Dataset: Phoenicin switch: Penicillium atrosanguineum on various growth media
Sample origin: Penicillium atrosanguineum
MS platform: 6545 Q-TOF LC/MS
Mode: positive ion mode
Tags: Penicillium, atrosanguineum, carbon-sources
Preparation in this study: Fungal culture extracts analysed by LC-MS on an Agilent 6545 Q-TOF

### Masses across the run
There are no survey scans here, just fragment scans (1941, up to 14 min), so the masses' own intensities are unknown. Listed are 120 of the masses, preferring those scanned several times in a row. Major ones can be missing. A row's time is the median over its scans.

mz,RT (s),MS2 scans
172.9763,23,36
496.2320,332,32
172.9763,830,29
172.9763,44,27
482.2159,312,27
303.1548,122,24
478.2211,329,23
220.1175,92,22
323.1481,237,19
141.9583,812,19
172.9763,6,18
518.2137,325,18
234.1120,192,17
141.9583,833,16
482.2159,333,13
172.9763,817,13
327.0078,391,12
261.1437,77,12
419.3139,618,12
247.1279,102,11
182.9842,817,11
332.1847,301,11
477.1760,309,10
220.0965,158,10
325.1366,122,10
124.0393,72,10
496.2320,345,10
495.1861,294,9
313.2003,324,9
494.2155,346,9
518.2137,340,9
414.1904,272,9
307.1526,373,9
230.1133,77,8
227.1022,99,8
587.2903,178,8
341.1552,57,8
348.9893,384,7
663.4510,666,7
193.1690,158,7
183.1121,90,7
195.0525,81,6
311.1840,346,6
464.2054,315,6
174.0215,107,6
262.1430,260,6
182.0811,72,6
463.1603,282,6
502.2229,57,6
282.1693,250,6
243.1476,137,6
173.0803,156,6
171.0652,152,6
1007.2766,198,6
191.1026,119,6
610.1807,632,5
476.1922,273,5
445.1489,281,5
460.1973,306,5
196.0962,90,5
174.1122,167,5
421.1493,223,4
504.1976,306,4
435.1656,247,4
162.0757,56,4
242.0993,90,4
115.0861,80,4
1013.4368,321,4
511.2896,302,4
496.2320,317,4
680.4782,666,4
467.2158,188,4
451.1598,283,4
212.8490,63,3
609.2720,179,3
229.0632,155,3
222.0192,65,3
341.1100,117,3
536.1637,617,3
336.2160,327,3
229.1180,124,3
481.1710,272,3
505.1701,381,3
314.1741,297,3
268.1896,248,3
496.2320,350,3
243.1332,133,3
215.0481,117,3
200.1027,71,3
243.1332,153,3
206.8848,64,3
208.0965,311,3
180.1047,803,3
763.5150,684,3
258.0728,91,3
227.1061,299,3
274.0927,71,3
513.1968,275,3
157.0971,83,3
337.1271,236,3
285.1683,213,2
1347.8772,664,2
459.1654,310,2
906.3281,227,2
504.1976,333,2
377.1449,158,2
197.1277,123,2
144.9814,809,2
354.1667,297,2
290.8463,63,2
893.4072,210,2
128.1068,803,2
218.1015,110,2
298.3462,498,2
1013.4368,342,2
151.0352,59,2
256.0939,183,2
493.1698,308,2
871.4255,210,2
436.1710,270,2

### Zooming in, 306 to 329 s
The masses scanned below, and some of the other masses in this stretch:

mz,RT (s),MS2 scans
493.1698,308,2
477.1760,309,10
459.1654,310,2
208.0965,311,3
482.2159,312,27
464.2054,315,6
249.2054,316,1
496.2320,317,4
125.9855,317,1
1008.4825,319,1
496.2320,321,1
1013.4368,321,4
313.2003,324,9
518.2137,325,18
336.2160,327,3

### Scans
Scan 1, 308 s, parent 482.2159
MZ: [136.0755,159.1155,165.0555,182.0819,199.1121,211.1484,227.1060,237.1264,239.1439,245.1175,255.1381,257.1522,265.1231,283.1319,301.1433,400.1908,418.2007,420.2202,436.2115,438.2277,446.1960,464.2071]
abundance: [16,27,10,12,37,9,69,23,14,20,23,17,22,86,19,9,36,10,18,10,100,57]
Assigned ions: 446.1960 C27H28NO5+, 283.1319 C18H19O3+. C27H32NO7+; most likely C27H31NO7 as [M+H]+. No structure assigned. Class: Carboxylic acids and derivatives.
Ranked candidates for C27H31NO7 [M+H]+:
CC(C=CC(=O)C(C)C(=O)NC(Cc1ccc(O)cc1)C(=O)O)=CC=CC(C)=CC(C)=CC(=O)O (in silico) (10%)
none of these (90%)

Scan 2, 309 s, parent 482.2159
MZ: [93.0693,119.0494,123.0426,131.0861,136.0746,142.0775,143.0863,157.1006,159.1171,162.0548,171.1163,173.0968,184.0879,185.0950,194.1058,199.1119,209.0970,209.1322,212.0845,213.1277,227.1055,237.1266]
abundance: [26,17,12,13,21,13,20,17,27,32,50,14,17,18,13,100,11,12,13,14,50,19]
Fragment formulas: 227.1055 C15H15O2+, 199.1119 C14H15O+, 171.1163 C13H15+, 162.0548 C9H8NO2+. Ion formula C27H32NO7+; adduct and structure open.

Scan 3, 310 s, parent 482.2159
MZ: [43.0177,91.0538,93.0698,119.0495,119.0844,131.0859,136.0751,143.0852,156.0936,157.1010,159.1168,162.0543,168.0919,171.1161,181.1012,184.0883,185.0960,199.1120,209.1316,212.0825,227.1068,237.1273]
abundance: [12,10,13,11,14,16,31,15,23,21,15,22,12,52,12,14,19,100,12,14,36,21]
Assigned ions: 237.1273 C17H17O+, 227.1068 C15H15O2+, 199.1120 C14H15O+, 171.1161 C13H15+, 162.0543 C9H8NO2+, 136.0751 C8H10NO+. Ion formula C27H32NO7+; adduct and structure open.

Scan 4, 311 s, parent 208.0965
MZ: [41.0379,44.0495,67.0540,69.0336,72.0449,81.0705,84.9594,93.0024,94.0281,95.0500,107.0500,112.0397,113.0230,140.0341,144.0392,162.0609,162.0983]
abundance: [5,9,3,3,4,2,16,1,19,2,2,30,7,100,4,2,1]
Fragment formulas: 140.0341 C6H6NO3+, 112.0397 C5H6NO2+. Ion formula C11H14NO3+; adduct and structure open.

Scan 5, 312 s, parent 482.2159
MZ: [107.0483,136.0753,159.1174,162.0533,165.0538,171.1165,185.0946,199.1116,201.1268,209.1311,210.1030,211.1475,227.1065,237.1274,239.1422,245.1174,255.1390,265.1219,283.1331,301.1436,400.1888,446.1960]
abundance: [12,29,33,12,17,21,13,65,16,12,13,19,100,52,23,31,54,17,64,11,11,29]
Assigned product ions: 283.1331 C18H19O3+, 255.1390 C17H19O2+, 227.1065 C15H15O2+, 199.1116 C14H15O+. C27H32NO7+; most likely C27H31NO7 as [M+H]+. No structure assigned. Class: Carboxylic acids and derivatives.

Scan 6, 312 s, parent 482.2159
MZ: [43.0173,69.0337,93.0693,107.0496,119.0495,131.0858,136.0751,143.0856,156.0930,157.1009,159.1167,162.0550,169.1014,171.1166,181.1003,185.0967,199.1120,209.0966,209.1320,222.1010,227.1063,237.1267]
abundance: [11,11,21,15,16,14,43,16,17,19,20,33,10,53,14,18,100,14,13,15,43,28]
Assigned product ions: 227.1063 C15H15O2+, 199.1120 C14H15O+, 171.1166 C13H15+. Ion formula C27H32NO7+; adduct and structure open.

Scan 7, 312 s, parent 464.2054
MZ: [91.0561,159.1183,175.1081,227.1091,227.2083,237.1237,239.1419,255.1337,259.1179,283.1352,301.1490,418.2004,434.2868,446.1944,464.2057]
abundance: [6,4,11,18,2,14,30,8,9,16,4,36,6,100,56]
Elutes with scan 1, and the two masses fit one molecule, C27H31NO7, as [M+H]+ there and [M+H-H2O]+ here. The ion is then C27H30NO6+.

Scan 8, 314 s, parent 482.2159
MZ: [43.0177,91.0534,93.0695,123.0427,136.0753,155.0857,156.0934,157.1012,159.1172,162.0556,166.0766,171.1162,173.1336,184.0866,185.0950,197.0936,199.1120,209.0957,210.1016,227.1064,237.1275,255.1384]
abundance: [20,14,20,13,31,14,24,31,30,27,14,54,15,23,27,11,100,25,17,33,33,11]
Assigned ions: 237.1275 C17H17O+, 227.1064 C15H15O2+, 199.1120 C14H15O+, 171.1162 C13H15+, 157.1012 C12H13+, 136.0753 C8H10NO+. Ion formula C27H32NO7+; adduct and structure open.

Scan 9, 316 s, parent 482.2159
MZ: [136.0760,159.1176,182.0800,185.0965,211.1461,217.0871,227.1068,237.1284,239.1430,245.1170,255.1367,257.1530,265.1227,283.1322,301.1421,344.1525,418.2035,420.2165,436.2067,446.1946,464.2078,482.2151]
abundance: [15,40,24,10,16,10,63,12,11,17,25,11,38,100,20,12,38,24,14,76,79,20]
Ion formula C27H32NO7+; adduct and structure open.

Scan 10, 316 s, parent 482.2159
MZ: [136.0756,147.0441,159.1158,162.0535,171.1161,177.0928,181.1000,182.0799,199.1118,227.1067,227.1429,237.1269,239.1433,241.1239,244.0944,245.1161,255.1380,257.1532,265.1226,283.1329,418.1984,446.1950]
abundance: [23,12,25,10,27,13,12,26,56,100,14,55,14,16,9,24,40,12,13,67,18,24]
Fragment formulas: 283.1329 C18H19O3+, 237.1269 C17H17O+, 227.1067 C15H15O2+, 199.1118 C14H15O+. C27H32NO7+; most likely C27H31NO7 as [M+H]+. No structure assigned. Class: Carboxylic acids and derivatives.

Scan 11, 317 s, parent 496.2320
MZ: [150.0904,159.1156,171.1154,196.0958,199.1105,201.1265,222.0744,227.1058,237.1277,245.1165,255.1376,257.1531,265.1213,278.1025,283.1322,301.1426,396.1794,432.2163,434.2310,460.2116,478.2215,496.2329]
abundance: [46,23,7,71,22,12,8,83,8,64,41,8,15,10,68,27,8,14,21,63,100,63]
Fragments: 478.2215 C28H32NO6+, 227.1058 C15H15O2+. Ion formula C28H34NO7+; adduct and structure open.

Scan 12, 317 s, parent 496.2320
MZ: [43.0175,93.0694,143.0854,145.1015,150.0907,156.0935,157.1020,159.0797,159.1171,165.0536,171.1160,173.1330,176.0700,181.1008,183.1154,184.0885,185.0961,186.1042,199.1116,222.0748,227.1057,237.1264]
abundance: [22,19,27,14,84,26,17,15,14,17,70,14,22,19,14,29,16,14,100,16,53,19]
Peaks explained: 199.1116 C14H15O+, 150.0907 C9H12NO+. Ion formula C28H34NO7+; adduct and structure open.

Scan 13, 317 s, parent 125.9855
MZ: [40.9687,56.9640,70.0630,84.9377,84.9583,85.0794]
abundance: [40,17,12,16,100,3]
Reads as inorganic or metal-containing ion.

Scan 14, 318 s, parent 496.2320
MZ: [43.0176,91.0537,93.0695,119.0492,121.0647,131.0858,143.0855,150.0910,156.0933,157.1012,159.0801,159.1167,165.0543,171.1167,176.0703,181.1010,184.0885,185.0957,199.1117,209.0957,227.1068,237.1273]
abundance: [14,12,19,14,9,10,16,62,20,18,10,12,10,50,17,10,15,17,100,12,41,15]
Peaks explained: 199.1117 C14H15O+, 171.1167 C13H15+, 150.0910 C9H12NO+. Ion formula C28H34NO7+; adduct and structure open.

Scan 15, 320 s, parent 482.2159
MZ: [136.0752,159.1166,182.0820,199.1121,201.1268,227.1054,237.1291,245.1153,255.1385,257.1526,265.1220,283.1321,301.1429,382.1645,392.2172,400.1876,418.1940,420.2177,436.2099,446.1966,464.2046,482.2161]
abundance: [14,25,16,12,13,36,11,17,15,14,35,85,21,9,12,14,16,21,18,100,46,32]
Assigned product ions: 464.2046 C27H30NO6+, 446.1966 C27H28NO5+, 283.1321 C18H19O3+, 227.1054 C15H15O2+. Ion formula C27H32NO7+; adduct and structure open.

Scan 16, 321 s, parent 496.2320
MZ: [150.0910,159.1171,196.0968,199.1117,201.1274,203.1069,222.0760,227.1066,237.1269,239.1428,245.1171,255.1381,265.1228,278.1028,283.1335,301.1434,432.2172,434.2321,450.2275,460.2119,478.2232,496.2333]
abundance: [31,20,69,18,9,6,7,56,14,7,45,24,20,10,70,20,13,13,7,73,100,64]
Fragments: 478.2232 C28H32NO6+, 460.2119 C28H30NO5+, 283.1335 C18H19O3+. Ion formula C28H34NO7+; adduct and structure open.

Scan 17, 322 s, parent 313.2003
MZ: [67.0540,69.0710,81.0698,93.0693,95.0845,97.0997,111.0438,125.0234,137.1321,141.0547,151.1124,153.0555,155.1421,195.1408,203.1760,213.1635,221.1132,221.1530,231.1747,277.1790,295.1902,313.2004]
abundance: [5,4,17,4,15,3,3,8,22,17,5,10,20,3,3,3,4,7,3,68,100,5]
Fragments: 295.1902 C17H27O4+, 277.1790 C17H25O3+, 155.1421 C10H19O+, 141.0547 C7H9O3+, 137.1321 C10H17+, 81.0698 C6H9+. C17H29O5+; most likely C17H28O5 as [M+H]+. No structure assigned. Class: Fatty Acyls.
Ranked candidates for C17H28O5 [M+H]+:
CCCCCCCC(O)CC(O)Cc1cc(O)c(C)c(=O)o1 (18%)
none of these (82%)

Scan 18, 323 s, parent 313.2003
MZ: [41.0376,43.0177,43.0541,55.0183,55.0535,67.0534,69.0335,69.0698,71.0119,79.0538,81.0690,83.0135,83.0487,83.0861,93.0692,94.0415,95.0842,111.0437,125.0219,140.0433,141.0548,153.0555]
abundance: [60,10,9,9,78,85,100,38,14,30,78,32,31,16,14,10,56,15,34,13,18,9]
Peaks explained: 81.0690 C6H9+, 69.0335 C4H5O+, 67.0534 C5H7+, 55.0535 C4H7+. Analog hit: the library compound | Cc1c(O)cc(CC(O)C(C)C(O)C(C)C)oc1=O | [M+H]+ | delta +42.0470 | +C3H6. 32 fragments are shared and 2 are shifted. Likely C17H28O5, observed as [M+H]+. The scaffold is a hypothesis.

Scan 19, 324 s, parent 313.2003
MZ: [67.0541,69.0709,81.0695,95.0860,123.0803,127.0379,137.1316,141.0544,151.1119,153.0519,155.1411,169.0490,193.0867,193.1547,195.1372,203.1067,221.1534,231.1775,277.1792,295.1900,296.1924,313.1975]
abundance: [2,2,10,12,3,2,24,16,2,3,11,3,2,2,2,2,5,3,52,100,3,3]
Peaks explained: 295.1900 C17H27O4+, 277.1792 C17H25O3+, 141.0544 C7H9O3+, 137.1316 C10H17+, 95.0860 C7H11+, 81.0695 C6H9+. C17H29O5+; most likely C17H28O5 as [M+H]+. No structure assigned. Class: Fatty Acyls.
Ranked candidates for C17H28O5 [M+H]+:
CCCCCCCC(O)CC(O)Cc1cc(O)c(C)c(=O)o1 (18%)
none of these (82%)

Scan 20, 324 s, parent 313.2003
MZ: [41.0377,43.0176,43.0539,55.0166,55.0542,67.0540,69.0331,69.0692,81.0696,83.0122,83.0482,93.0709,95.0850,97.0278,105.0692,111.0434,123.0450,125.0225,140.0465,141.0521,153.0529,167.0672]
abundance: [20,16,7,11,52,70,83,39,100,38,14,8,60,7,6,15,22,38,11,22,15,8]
Assigned product ions: 95.0850 C7H11+, 81.0696 C6H9+, 69.0692 C5H9+, 69.0331 C4H5O+, 67.0540 C5H7+, 55.0542 C4H7+. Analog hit: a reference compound | Cc1c(O)cc(CC(O)C(C)C(O)C(C)C)oc1=O | [M+H]+ | delta +42.0470 | +C3H6. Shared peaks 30, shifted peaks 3. Formula C17H28O5, [M+H]+. The link is tentative.

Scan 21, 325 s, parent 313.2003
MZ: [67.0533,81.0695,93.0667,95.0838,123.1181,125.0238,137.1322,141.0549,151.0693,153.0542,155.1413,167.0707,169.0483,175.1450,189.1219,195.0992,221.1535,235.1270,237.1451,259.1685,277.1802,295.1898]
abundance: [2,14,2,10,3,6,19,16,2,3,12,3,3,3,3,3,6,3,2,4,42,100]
Assigned ions: 295.1898 C17H27O4+, 277.1802 C17H25O3+. C17H29O5+; most likely C17H28O5 as [M+H]+. No structure assigned. Class: Fatty Acyls.
Ranked candidates for C17H28O5 [M+H]+:
CCCCCCCC(O)CC(O)Cc1cc(O)c(C)c(=O)o1 (18%)
none of these (82%)

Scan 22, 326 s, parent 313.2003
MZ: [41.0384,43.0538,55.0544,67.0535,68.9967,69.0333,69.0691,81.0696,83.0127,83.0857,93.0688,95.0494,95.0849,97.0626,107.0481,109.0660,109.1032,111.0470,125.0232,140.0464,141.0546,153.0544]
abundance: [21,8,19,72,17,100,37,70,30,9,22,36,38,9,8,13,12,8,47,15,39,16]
Fragment formulas: 81.0696 C6H9+, 69.0333 C4H5O+, 67.0535 C5H7+. Level 3: related to the [M+H]+ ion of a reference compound, Cc1c(O)cc(CC(O)C(C)C(O)C(C)C)oc1=O, with +C3H6 (+42.0470 Da). 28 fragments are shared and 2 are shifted. Formula C17H28O5, [M+H]+. Treat the relationship as a lead only.

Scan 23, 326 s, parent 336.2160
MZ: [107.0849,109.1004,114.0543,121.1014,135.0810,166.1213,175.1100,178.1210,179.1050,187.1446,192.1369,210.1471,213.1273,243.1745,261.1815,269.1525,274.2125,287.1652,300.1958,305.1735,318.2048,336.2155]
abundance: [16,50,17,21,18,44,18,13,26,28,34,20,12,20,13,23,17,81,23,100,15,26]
Tentative composition C19H30NO4+.

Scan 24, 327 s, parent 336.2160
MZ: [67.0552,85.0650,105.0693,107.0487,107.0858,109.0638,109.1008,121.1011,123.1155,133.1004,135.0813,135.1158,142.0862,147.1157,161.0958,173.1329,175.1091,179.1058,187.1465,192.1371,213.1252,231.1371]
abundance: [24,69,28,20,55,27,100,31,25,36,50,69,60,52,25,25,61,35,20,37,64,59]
Ion formula C19H30NO4+; adduct and structure open.

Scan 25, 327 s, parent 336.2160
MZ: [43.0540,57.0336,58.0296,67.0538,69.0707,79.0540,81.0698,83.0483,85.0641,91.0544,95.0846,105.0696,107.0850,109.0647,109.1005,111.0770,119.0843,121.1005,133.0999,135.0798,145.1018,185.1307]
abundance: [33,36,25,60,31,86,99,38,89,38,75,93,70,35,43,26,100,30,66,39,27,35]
Fragments: 119.0843 C9H11+, 105.0696 C8H9+, 95.0846 C7H11+, 85.0641 C5H9O+, 81.0698 C6H9+, 79.0540 C6H7+. Ion formula C19H30NO4+; adduct and structure open.

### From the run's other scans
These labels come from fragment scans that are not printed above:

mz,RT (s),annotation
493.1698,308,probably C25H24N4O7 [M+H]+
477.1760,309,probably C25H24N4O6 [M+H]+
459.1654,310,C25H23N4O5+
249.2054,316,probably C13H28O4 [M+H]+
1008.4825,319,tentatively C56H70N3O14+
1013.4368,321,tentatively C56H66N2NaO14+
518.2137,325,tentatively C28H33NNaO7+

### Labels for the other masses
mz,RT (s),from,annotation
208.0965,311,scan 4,C11H14NO3+
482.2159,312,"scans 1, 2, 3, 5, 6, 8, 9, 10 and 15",probably C27H31NO7 [M+H]+
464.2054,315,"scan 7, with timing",probably [M+H-H2O]+ of the molecule that gives 482.2159 (C27H31NO7)
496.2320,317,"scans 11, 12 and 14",C28H34NO7+
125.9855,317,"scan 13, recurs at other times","probably an inorganic or metal-containing ion (perhaps background, or a peak's tail)"
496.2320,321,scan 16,C28H34NO7+
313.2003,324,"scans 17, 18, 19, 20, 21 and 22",probably C17H28O5 [M+H]+
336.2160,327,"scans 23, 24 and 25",tentatively C19H30NO4+

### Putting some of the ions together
- At 312 s, 2 masses probably come from one molecule, C27H31NO7: 482.2159 [M+H]+ and 464.2054 [M+H-H2O]+.